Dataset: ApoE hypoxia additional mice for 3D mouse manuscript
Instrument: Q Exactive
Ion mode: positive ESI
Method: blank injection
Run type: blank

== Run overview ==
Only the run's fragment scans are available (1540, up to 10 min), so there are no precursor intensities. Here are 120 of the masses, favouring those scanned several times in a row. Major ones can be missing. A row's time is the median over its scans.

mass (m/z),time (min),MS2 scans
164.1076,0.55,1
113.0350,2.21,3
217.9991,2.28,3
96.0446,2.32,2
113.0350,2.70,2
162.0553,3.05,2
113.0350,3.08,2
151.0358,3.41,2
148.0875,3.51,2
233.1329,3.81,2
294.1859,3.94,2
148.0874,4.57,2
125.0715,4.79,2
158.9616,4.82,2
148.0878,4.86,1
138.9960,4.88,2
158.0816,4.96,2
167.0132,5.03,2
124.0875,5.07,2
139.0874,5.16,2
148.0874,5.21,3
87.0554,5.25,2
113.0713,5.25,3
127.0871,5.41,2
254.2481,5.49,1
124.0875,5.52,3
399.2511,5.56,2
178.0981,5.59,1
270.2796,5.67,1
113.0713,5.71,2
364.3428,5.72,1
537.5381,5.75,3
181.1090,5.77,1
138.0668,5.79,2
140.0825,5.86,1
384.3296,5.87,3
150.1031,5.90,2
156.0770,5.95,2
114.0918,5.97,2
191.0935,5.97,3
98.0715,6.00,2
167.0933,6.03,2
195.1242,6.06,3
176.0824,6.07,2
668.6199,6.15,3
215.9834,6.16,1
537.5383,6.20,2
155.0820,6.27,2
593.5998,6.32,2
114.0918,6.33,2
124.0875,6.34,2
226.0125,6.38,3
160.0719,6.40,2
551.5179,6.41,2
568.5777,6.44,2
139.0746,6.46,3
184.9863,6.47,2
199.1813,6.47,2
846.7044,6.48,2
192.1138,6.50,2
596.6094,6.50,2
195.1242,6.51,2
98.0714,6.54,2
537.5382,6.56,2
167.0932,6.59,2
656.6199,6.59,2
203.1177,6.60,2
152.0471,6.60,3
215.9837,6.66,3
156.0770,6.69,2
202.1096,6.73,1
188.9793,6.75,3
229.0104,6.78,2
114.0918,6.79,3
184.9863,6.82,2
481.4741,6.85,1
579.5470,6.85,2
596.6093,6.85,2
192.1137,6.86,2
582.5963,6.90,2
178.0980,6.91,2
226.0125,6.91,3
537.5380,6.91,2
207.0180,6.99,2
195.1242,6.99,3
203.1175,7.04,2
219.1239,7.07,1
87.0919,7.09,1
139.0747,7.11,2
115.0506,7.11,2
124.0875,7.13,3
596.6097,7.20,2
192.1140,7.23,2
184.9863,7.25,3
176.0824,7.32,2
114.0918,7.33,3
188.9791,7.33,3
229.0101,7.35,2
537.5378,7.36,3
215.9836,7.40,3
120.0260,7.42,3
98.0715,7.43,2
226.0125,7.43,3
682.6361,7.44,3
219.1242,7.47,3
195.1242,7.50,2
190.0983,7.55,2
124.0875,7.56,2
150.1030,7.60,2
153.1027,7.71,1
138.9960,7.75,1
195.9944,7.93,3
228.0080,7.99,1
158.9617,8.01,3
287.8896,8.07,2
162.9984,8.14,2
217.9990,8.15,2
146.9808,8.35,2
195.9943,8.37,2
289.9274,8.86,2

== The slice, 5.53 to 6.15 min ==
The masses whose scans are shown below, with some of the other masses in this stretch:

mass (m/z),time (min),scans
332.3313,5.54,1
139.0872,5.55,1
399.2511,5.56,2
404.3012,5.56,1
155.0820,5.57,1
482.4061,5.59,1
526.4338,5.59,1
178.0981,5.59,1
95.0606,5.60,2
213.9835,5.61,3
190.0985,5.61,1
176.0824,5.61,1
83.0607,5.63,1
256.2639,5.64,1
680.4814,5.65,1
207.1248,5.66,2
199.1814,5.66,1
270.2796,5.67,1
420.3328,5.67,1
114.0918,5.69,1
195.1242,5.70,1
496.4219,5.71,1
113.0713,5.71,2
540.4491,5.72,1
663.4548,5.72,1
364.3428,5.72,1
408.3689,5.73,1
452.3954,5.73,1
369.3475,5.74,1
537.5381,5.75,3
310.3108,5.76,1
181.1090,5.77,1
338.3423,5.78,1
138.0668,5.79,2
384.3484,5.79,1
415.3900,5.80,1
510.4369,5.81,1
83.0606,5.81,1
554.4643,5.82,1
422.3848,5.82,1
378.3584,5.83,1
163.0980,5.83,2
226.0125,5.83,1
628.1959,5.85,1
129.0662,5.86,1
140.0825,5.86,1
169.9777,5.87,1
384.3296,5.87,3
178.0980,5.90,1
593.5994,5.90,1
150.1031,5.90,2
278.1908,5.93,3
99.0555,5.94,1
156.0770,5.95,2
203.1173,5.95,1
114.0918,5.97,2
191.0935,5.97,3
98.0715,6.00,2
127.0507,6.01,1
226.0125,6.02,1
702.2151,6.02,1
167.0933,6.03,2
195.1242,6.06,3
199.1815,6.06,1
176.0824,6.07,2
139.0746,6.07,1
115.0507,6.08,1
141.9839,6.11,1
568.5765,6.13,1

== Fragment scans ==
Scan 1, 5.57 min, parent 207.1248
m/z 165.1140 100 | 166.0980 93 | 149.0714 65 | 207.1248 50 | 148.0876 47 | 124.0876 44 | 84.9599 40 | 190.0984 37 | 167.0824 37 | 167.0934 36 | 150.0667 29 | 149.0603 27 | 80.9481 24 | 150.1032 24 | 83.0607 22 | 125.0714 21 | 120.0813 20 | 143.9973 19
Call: Ion formula C10H15N4O+; adduct and structure open. This scan alone may not settle the call.
Peaks:
- 83.0607: C4H7N2+
- 120.0813: C8H10N+ loss of C2H5N3O
- 124.0876: C6H10N3+ loss of C4H5NO
- 125.0714: C6H9N2O+ loss of C4H6N2
- 148.0876: C8H10N3+ loss of C2H5NO
- 149.0714: C8H9N2O+ loss of C2H6N2
- 150.0667: C7H8N3O+ loss of C3H7N
- 150.1032: C8H12N3+ loss of C2H3NO
- 165.1140: C8H13N4+ loss of C2H2O
- 166.0980: C8H12N3O+ loss of C2H3N
- 167.0934: C7H11N4O+ loss of C3H4
- 190.0984: C10H12N3O+ loss of NH3
- 207.1248: precursor

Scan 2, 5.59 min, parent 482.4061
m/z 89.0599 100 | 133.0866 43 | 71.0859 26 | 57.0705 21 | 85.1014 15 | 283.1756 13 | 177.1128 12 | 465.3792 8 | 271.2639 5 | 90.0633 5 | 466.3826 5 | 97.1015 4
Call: Ion C25H56NO7+, likely [M+NH4]+ of C25H52O7; structure open.
Peaks:
- 57.0705: C4H9+
- 71.0859: C5H11+
- 85.1014: C6H13+
- 97.1015: C7H13+
- 283.1756: C12H27O7+
- 465.3792: C25H53O7+ loss of NH3

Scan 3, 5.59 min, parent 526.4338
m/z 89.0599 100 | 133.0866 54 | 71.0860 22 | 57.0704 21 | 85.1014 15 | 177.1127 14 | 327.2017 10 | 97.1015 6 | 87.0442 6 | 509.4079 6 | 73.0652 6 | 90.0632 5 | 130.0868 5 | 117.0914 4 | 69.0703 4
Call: Tentatively CCCCCCCCCCCCCOCCOCCOCCOCCOCCOCCOCCO or a related isomer (C27H56O8, [M+NH4]+).
Peaks:
- 57.0704: C4H9+
- 69.0703: C5H9+
- 71.0860: C5H11+
- 73.0652: C4H9O+
- 85.1014: C6H13+
- 87.0442: C4H7O2+
- 97.1015: C7H13+
- 117.0914: C6H13O2+
- 327.2017: C14H31O8+
- 509.4079: C27H57O8+ loss of NH3

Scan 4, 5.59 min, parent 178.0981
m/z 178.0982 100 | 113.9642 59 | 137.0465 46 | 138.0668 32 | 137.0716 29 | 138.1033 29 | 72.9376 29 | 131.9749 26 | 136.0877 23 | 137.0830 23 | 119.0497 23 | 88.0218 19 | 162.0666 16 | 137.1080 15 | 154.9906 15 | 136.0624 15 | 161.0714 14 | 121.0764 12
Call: Ion formula probably C9H12N3O+. This spectrum alone may not be enough to confirm it.
Peaks:
- 119.0497: C8H7O+ loss of CH5N3
- 121.0764: C7H9N2+ loss of C2H3NO
- 136.0877: C7H10N3+ loss of C2H2O
- 137.0716: C7H9N2O+ loss of C2H3N
- 137.0830: C8H11NO+•
- 138.0668: C6H8N3O+ loss of C3H4
- 161.0714: C9H9N2O+ loss of NH3
- 162.0666: C8H8N3O+ loss of CH4
- 178.0982: precursor

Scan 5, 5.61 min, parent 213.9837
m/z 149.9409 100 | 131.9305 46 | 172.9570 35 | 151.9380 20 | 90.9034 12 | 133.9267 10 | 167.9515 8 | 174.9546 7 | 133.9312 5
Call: Reads as inorganic or metal-containing ion.

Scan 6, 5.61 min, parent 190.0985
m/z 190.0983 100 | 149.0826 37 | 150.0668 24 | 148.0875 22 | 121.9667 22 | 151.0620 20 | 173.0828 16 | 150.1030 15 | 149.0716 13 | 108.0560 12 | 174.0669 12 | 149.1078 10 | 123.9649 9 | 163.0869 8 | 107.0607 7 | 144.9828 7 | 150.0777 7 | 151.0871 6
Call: Ion formula probably C10H12N3O+. This spectrum alone may not be enough to confirm it.
Peaks:
- 107.0607: C6H7N2+ loss of C4H5NO
- 108.0560: C5H6N3+ loss of C5H6O
- 148.0875: C8H10N3+ loss of C2H2O
- 149.0716: C8H9N2O+ loss of C2H3N
- 150.0668: C7H8N3O+ loss of C3H4
- 151.0871: C8H11N2O+ loss of C2HN
- 163.0869: C9H11N2O+ loss of HCN
- 174.0669: C9H8N3O+ loss of CH4
- 190.0983: precursor

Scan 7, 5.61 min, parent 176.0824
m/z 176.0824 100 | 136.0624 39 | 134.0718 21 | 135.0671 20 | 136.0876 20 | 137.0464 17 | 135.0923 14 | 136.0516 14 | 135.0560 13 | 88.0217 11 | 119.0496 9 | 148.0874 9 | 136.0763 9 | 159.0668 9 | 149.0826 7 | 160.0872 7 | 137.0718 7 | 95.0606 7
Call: Ion formula probably C9H10N3O+.
Peaks:
- 95.0606: C5H7N2+ loss of C4H3NO
- 119.0496: C8H7O+ loss of CH3N3
- 134.0718: C7H8N3+ loss of C2H2O
- 135.0560: C7H7N2O+ loss of C2H3N
- 136.0516: C6H6N3O+ loss of C3H4
- 136.0763: C8H10NO+ loss of CN2
- 137.0718: C7H9N2O+ loss of C2HN
- 148.0874: C8H10N3+ loss of CO
- 176.0824: precursor

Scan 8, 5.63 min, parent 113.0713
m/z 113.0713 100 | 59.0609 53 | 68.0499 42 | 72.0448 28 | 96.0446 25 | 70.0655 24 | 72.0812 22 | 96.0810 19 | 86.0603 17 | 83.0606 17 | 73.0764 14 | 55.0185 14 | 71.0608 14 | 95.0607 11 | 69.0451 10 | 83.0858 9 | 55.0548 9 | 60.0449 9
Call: Ion formula C5H9N2O+; adduct and structure open.
Peaks:
- 55.0185: C3H3O+ loss of C2H6N2
- 55.0548: C4H7+ loss of CH2N2O
- 59.0609: C2H7N2+ loss of C3H2O
- 60.0449: C2H6NO+ loss of C3H3N
- 68.0499: C4H6N+ loss of CH3NO
- 69.0451: C3H5N2+ loss of C2H4O
- 70.0655: C4H8N+ loss of HNCO
- 71.0608: C3H7N2+ loss of C2H2O
- 72.0448: C3H6NO+ loss of C2H3N
- 83.0606: C4H7N2+ loss of CH2O
- 86.0603: C4H8NO+ loss of HCN
- 95.0607: C5H7N2+ loss of H2O
- 96.0446: C5H6NO+ loss of NH3
- 113.0713: precursor

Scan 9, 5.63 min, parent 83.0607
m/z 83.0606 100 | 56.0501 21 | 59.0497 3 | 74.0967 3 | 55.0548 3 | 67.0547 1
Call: Ion C4H7N2+, likely [M+H]+ of C4H6N2; structure open.
Chance of each structure for C4H6N2 [M+H]+:
- Fomepizole, Cc1cn[nH]c1, p=29%
- 4-methylimidazole, Cc1cnc[nH]1, p=6%
- other, p=65%
Peaks:
- 56.0501: C3H6N+ loss of HCN
- 83.0606: precursor

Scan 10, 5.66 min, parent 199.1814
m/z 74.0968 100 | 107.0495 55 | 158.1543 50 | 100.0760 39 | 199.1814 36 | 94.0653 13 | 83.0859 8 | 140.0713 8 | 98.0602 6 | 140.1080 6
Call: Ion formula probably C11H23N2O+.
Peaks:
- 74.0968: C4H12N+
- 83.0859: C6H11+
- 94.0653: C6H8N+
- 98.0602: C5H8NO+
- 100.0760: C5H10NO+ loss of C6H13N
- 107.0495: C7H7O+
- 140.1080: C8H14NO+ loss of C3H9N
- 158.1543: C9H20NO+ loss of C2H3N
- 199.1814: precursor

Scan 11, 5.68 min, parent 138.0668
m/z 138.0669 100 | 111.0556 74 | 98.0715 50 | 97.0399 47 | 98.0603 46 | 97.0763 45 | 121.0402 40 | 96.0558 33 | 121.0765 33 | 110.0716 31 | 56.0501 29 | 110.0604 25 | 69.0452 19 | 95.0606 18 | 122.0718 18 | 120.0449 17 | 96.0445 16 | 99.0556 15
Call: Ion formula probably C6H8N3O+.
Peaks:
- 56.0501: C3H6N+ loss of C3H2N2O
- 69.0452: C3H5N2+ loss of C3H3NO
- 95.0606: C5H7N2+ loss of HNCO
- 96.0445: C5H6NO+ loss of CH2N2
- 96.0558: C4H6N3+ loss of C2H2O
- 97.0399: C4H5N2O+ loss of C2H3N
- 98.0603: C5H8NO+ loss of CN2
- 99.0556: C4H7N2O+ loss of C2HN
- 110.0716: C5H8N3+ loss of CO
- 111.0556: C5H7N2O+ loss of HCN
- 121.0402: C6H5N2O+ loss of NH3
- 138.0669: precursor

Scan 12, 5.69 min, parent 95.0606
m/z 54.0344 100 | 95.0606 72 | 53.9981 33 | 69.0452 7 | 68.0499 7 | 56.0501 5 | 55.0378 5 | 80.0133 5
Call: Ion formula C5H7N2+; adduct and structure open.
Peaks:
- 54.0344: C3H4N+ loss of C2H3N
- 56.0501: C3H6N+ loss of C2HN
- 68.0499: C4H6N+ loss of HCN
- 69.0452: C3H5N2+ loss of C2H2
- 95.0606: precursor

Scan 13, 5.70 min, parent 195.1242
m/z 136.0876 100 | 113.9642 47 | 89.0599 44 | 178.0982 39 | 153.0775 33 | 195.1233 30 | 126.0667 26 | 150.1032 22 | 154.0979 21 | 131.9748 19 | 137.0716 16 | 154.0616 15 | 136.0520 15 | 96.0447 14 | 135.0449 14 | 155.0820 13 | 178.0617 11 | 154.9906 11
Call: Ion formula C9H15N4O+; adduct and structure open. Another ion of the same compound would help confirm this.
Peaks:
- 96.0447: C5H6NO+ loss of C4H9N3
- 126.0667: C5H8N3O+ loss of C4H7N
- 136.0520: C6H6N3O+ loss of C3H9N
- 136.0876: C7H10N3+ loss of C2H5NO
- 137.0716: C7H9N2O+ loss of C2H6N2
- 150.1032: C8H12N3+ loss of CH3NO
- 153.0775: C6H9N4O+ loss of C3H6
- 154.0979: C7H12N3O+ loss of C2H3N
- 178.0982: C9H12N3O+ loss of NH3
- 195.1233: precursor

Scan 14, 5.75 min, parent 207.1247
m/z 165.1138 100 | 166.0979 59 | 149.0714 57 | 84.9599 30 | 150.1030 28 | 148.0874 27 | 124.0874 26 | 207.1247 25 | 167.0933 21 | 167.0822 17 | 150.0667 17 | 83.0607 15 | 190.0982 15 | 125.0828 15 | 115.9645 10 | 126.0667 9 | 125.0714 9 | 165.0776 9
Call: Ion formula probably C10H15N4O+.
Peaks:
- 83.0607: C4H7N2+
- 124.0874: C6H10N3+ loss of C4H5NO
- 125.0714: C6H9N2O+ loss of C4H6N2
- 125.0828: C5H9N4+ loss of C5H6O
- 126.0667: C5H8N3O+ loss of C5H7N
- 148.0874: C8H10N3+ loss of C2H5NO
- 149.0714: C8H9N2O+ loss of C2H6N2
- 150.0667: C7H8N3O+ loss of C3H7N
- 150.1030: C8H12N3+ loss of C2H3NO
- 165.0776: C7H9N4O+ loss of C3H6
- 165.1138: C8H13N4+ loss of C2H2O
- 166.0979: C8H12N3O+ loss of C2H3N
- 167.0933: C7H11N4O+ loss of C3H4
- 190.0982: C10H12N3O+ loss of NH3
- 207.1247: precursor

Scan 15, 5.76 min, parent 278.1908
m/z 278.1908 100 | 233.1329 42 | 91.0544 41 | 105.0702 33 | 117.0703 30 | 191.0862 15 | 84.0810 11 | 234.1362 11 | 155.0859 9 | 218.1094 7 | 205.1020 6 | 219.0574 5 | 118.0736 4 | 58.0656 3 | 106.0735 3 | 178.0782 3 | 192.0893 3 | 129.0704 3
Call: Ion formula C20H24N+; adduct and structure open.
Peaks:
- 58.0656: C3H8N+
- 84.0810: C5H10N+
- 91.0544: C7H7+
- 105.0702: C8H9+
- 117.0703: C9H9+
- 129.0704: C10H9+
- 155.0859: C12H11+
- 191.0862: C15H11+ loss of C5H13N
- 205.1020: C16H13+ loss of C4H11N
- 218.1094: C17H14+•
- 233.1329: C18H17+ loss of C2H7N
- 278.1908: precursor

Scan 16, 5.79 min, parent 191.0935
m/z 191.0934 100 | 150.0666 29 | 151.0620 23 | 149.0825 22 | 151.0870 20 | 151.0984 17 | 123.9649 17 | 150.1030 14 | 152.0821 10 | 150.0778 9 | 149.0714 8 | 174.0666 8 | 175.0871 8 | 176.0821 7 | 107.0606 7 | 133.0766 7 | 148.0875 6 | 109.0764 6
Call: Ion formula probably C9H11N4O+.
Peaks:
- 107.0606: C6H7N2+ loss of C3H4N2O
- 109.0764: C6H9N2+ loss of C3H2N2O
- 133.0766: C8H9N2+ loss of CH2N2O
- 148.0875: C8H10N3+ loss of HNCO
- 149.0714: C8H9N2O+ loss of CH2N2
- 149.0825: C7H9N4+ loss of C2H2O
- 150.0666: C7H8N3O+ loss of C2H3N
- 151.0620: C6H7N4O+ loss of C3H4
- 151.0870: C8H11N2O+ loss of CN2
- 152.0821: C7H10N3O+ loss of C2HN
- 174.0666: C9H8N3O+ loss of NH3
- 191.0934: precursor

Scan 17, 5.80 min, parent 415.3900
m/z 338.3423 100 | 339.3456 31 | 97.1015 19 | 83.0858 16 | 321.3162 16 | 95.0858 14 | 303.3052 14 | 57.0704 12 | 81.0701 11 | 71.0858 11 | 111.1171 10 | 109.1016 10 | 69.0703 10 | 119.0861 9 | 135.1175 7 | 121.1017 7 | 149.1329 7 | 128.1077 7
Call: Ion formula probably C24H51N2O3+.
Peaks:
- 57.0704: C4H9+
- 69.0703: C5H9+
- 71.0858: C5H11+
- 81.0701: C6H9+
- 83.0858: C6H11+
- 95.0858: C7H11+
- 97.1015: C7H13+
- 109.1016: C8H13+
- 111.1171: C8H15+
- 119.0861: C9H11+
- 121.1017: C9H13+
- 128.1077: C7H14NO+
- 135.1175: C10H15+
- 149.1329: C11H17+
- 303.3052: C22H39+
- 321.3162: C22H41O+
- 338.3423: C22H44NO+ loss of C2H7NO2

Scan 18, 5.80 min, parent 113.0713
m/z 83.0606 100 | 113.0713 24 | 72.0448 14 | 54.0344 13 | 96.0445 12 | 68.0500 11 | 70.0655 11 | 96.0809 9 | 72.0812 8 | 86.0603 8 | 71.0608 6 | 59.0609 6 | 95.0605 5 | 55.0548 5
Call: Ion formula C5H9N2O+; adduct and structure open.
Peaks:
- 54.0344: C3H4N+ loss of C2H5NO
- 55.0548: C4H7+ loss of CH2N2O
- 59.0609: C2H7N2+ loss of C3H2O
- 68.0500: C4H6N+ loss of CH3NO
- 70.0655: C4H8N+ loss of HNCO
- 71.0608: C3H7N2+ loss of C2H2O
- 72.0448: C3H6NO+ loss of C2H3N
- 83.0606: C4H7N2+ loss of CH2O
- 86.0603: C4H8NO+ loss of HCN
- 95.0605: C5H7N2+ loss of H2O
- 96.0445: C5H6NO+ loss of NH3
- 113.0713: precursor

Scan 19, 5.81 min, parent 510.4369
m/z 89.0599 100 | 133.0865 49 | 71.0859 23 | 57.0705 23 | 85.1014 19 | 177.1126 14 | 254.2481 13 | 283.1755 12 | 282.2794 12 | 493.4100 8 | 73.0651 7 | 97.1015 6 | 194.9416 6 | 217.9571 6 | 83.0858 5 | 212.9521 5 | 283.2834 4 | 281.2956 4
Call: Ion formula probably C27H60NO7+.
Chance of each structure for C27H56O7 [M+NH4]+:
- CCCCCCCCCCCCCCCOCCOCCOCCOCCOCCOCCO, p=50%
- other, p=50%
Peaks:
- 57.0705: C4H9+
- 71.0859: C5H11+
- 73.0651: C4H9O+
- 83.0858: C6H11+
- 85.1014: C6H13+
- 97.1015: C7H13+
- 254.2481: C16H32NO+
- 283.1755: C12H27O7+
- 493.4100: C27H57O7+ loss of NH3

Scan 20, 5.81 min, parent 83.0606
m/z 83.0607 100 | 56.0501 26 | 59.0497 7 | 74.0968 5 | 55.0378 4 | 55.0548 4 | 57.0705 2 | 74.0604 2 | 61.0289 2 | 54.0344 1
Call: Ion C4H7N2+, likely [M+H]+ of C4H6N2; structure open.
Chance of each structure for C4H6N2 [M+H]+:
- 1-Methylimidazole, Cn1ccnc1, p=18%
- 4-methylimidazole, Cc1cnc[nH]1, p=7%
- other, p=75%
Peaks:
- 54.0344: C3H4N+ loss of CH3N
- 56.0501: C3H6N+ loss of HCN
- 83.0607: precursor

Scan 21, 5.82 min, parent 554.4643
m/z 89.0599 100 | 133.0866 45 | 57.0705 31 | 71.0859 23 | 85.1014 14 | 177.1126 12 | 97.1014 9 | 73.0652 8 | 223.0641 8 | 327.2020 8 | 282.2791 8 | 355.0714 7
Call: Tentatively CCCCCCCCCCCCCCCOCCOCCOCCOCCOCCOCCOCCO or a related isomer (C29H60O8, [M+NH4]+).
Peaks:
- 57.0705: C4H9+
- 71.0859: C5H11+
- 73.0652: C4H9O+
- 85.1014: C6H13+
- 97.1014: C7H13+
- 282.2791: C18H36NO+
- 327.2020: C14H31O8+

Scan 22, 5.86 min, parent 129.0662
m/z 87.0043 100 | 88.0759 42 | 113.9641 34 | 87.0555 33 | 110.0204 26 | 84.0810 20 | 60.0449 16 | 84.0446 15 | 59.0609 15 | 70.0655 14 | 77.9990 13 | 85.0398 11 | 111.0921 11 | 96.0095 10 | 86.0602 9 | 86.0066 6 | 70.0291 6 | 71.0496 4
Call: Ion formula probably C5H9N2O2+. Some main peaks are unassigned, so the spectrum may be mixed.

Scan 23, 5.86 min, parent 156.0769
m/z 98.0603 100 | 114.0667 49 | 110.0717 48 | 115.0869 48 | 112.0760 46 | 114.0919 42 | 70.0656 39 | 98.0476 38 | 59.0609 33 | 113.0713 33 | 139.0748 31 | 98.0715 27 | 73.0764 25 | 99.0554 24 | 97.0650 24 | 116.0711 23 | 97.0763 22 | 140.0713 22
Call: Ion formula C6H10N3O2+; adduct and structure open.
Peaks:
- 59.0609: C2H7N2+ loss of C4H3NO2
- 70.0656: C4H8N+ loss of C2H2N2O2
- 73.0764: C3H9N2+ loss of C3HNO2
- 97.0763: C5H9N2+ loss of CHNO2
- 98.0603: C5H8NO+ loss of CH2N2O
- 98.0715: C4H8N3+ loss of C2H2O2
- 99.0554: C4H7N2O+ loss of C2H3NO
- 110.0717: C5H8N3+ loss of CH2O2
- 113.0713: C5H9N2O+ loss of HNCO
- 114.0667: C4H8N3O+ loss of C2H2O
- 116.0711: C5H10NO2+ loss of CN2
- 139.0748: C6H9N3O+•

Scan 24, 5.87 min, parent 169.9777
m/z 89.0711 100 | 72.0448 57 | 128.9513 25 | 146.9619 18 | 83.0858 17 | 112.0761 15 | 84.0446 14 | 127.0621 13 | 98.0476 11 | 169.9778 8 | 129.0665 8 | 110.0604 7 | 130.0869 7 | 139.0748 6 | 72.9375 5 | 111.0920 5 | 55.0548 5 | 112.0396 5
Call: Unassigned.

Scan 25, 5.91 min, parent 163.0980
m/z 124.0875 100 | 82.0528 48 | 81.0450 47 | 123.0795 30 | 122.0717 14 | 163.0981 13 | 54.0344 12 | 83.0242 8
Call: Ion formula C8H11N4+; adduct and structure open.
Peaks:
- 54.0344: C3H4N+
- 81.0450: C4H5N2+ loss of C4H6N2
- 122.0717: C6H8N3+ loss of C2H3N
- 123.0795: C6H9N3+•
- 124.0875: C6H10N3+ loss of C2HN
- 163.0981: precursor

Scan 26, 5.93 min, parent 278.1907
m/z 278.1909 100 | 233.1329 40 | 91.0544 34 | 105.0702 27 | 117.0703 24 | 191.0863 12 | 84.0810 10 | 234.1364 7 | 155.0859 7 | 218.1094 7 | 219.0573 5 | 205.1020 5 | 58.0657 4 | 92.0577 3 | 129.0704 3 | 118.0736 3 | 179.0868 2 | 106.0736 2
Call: Ion formula C20H24N+; adduct and structure open. Class: Dibenzocycloheptenes.
Peaks:
- 58.0657: C3H8N+
- 84.0810: C5H10N+
- 91.0544: C7H7+
- 105.0702: C8H9+
- 117.0703: C9H9+
- 129.0704: C10H9+
- 155.0859: C12H11+
- 179.0868: C14H11+ loss of C6H13N
- 191.0863: C15H11+ loss of C5H13N
- 205.1020: C16H13+ loss of C4H11N
- 218.1094: C17H14+•
- 233.1329: C18H17+ loss of C2H7N
- 278.1909: precursor

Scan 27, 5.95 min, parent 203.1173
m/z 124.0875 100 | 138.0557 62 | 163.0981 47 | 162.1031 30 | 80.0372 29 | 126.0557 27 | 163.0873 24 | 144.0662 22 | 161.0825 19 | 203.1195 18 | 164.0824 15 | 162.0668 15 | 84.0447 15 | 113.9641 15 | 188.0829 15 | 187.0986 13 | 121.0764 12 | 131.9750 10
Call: Fragments with one fitting formula: 163.0981 C8H11N4+, 162.1031 C9H12N3+, 161.0825 C8H9N4+, 144.0662 C6H10NO3+, 121.0764 C7H9N2+, 84.0447 C4H6NO+.

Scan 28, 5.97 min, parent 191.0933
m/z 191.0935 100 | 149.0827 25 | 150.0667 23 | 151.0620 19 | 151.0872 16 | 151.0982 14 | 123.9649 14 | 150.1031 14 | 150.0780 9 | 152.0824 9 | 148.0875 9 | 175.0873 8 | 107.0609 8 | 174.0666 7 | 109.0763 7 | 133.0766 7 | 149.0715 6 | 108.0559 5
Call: Ion formula probably C9H11N4O+.
Peaks:
- 107.0609: C6H7N2+ loss of C3H4N2O
- 108.0559: C5H6N3+ loss of C4H5NO
- 109.0763: C6H9N2+ loss of C3H2N2O
- 133.0766: C8H9N2+ loss of CH2N2O
- 148.0875: C8H10N3+ loss of HNCO
- 149.0715: C8H9N2O+ loss of CH2N2
- 149.0827: C7H9N4+ loss of C2H2O
- 150.0667: C7H8N3O+ loss of C2H3N
- 151.0620: C6H7N4O+ loss of C3H4
- 151.0872: C8H11N2O+ loss of CN2
- 152.0824: C7H10N3O+ loss of C2HN
- 174.0666: C9H8N3O+ loss of NH3
- 191.0935: precursor

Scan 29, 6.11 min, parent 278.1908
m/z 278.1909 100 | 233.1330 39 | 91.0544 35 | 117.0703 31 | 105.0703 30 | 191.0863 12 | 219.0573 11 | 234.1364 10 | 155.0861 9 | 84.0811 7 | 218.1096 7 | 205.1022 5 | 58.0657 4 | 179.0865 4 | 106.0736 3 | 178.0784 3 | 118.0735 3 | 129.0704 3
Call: Ion formula C20H24N+; adduct and structure open.
Peaks:
- 58.0657: C3H8N+
- 84.0811: C5H10N+
- 91.0544: C7H7+
- 105.0703: C8H9+
- 117.0703: C9H9+
- 129.0704: C10H9+
- 155.0861: C12H11+
- 179.0865: C14H11+ loss of C6H13N
- 191.0863: C15H11+ loss of C5H13N
- 205.1022: C16H13+ loss of C4H11N
- 218.1096: C17H14+•
- 233.1330: C18H17+ loss of C2H7N
- 278.1909: precursor

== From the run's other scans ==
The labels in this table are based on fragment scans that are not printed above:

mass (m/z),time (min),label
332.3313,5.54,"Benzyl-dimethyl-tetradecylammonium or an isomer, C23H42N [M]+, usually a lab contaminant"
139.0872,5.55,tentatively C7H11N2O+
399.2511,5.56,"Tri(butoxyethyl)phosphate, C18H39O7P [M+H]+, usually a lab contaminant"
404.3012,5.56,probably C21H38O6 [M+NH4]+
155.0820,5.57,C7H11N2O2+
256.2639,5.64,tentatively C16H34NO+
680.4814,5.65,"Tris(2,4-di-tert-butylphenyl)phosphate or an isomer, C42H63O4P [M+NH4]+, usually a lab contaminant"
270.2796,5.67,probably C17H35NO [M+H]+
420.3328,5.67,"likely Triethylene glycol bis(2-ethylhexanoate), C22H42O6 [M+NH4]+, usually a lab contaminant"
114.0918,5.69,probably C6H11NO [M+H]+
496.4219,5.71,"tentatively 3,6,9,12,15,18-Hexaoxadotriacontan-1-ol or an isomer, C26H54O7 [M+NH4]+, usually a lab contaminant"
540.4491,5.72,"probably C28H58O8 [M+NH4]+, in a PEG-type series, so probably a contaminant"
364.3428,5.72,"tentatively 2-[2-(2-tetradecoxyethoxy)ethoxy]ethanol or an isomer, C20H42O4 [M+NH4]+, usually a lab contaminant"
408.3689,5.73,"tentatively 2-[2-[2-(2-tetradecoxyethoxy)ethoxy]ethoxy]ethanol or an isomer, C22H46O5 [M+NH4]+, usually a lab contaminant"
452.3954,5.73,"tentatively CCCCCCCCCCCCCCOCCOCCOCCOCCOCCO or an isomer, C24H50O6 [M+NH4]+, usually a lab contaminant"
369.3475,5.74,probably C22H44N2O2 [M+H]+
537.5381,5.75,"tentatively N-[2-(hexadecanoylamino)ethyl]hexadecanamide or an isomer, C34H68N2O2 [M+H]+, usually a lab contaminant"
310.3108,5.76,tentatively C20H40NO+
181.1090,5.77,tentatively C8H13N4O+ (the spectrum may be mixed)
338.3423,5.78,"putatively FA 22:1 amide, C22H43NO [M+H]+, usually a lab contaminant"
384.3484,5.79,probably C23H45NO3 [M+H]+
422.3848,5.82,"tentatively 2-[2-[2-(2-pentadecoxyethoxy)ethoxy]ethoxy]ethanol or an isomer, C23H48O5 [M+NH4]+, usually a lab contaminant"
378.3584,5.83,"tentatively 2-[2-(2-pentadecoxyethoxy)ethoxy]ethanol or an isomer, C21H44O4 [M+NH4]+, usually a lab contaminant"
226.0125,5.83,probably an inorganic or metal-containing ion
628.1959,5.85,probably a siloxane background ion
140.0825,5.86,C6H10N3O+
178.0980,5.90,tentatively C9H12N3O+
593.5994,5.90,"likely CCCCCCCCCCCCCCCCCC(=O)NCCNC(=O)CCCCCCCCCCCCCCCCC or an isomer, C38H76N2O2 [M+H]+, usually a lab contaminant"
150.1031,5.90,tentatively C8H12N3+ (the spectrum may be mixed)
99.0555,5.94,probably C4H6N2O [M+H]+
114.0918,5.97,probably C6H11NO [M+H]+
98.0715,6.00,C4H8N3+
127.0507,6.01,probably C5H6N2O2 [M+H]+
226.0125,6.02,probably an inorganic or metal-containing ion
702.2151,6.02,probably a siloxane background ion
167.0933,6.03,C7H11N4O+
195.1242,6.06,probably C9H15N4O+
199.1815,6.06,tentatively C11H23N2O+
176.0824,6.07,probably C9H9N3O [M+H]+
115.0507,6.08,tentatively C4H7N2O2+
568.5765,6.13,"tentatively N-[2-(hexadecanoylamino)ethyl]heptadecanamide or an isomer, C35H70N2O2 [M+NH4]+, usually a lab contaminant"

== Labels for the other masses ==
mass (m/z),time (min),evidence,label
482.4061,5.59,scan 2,probably C25H52O7 [M+NH4]+
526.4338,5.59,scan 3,"tentatively CCCCCCCCCCCCCOCCOCCOCCOCCOCCOCCOCCO or an isomer, C27H56O8 [M+NH4]+, usually a lab contaminant"
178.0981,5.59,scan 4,tentatively C9H12N3O+
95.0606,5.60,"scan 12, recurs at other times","C5H7N2+ (perhaps background, or a peak's tail)"
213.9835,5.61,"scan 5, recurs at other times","probably an inorganic or metal-containing ion (perhaps background, or a peak's tail)"
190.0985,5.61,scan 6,tentatively C10H12N3O+
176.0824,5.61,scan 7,tentatively C9H10N3O+
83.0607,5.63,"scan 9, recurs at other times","probably C4H6N2 [M+H]+ (perhaps background, or a peak's tail)"
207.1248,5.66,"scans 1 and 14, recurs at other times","probably C10H15N4O+ (perhaps background, or a peak's tail)"
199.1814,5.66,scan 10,tentatively C11H23N2O+
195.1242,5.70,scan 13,probably C9H15N4O+
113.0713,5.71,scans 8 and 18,C5H9N2O+
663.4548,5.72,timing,"probably [M+H]+ of the molecule that gives 680.4814 (Tris(2,4-di-tert-butylphenyl)phosphate or an isomer), usually a lab contaminant"
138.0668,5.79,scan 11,tentatively C6H8N3O+
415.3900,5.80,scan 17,tentatively C24H51N2O3+
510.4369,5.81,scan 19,tentatively C27H60NO7+
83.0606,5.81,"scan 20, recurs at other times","probably C4H6N2 [M+H]+ (perhaps background, or a peak's tail)"
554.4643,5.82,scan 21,"tentatively CCCCCCCCCCCCCCCOCCOCCOCCOCCOCCOCCOCCO or an isomer, C29H60O8 [M+NH4]+, usually a lab contaminant"
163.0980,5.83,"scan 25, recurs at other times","C8H11N4+ (perhaps background, or a peak's tail)"
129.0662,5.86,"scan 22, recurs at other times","tentatively C5H9N2O2+ (the spectrum may be mixed) (perhaps background, or a peak's tail)"
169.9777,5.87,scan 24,unlabelled
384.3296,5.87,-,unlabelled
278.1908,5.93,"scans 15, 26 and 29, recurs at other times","C20H24N+ (perhaps background, or a peak's tail)"
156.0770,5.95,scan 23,C6H10N3O2+
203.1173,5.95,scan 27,unlabelled
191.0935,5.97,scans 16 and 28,tentatively C9H11N4O+
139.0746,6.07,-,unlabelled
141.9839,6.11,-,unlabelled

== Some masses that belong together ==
- At 5.65 min, 2 masses probably come from one molecule, Tris(2,4-di-tert-butylphenyl)phosphate or an isomer (C42H63O4P), usually a lab contaminant: 680.4814 [M+NH4]+ and 663.4548 [M+H]+.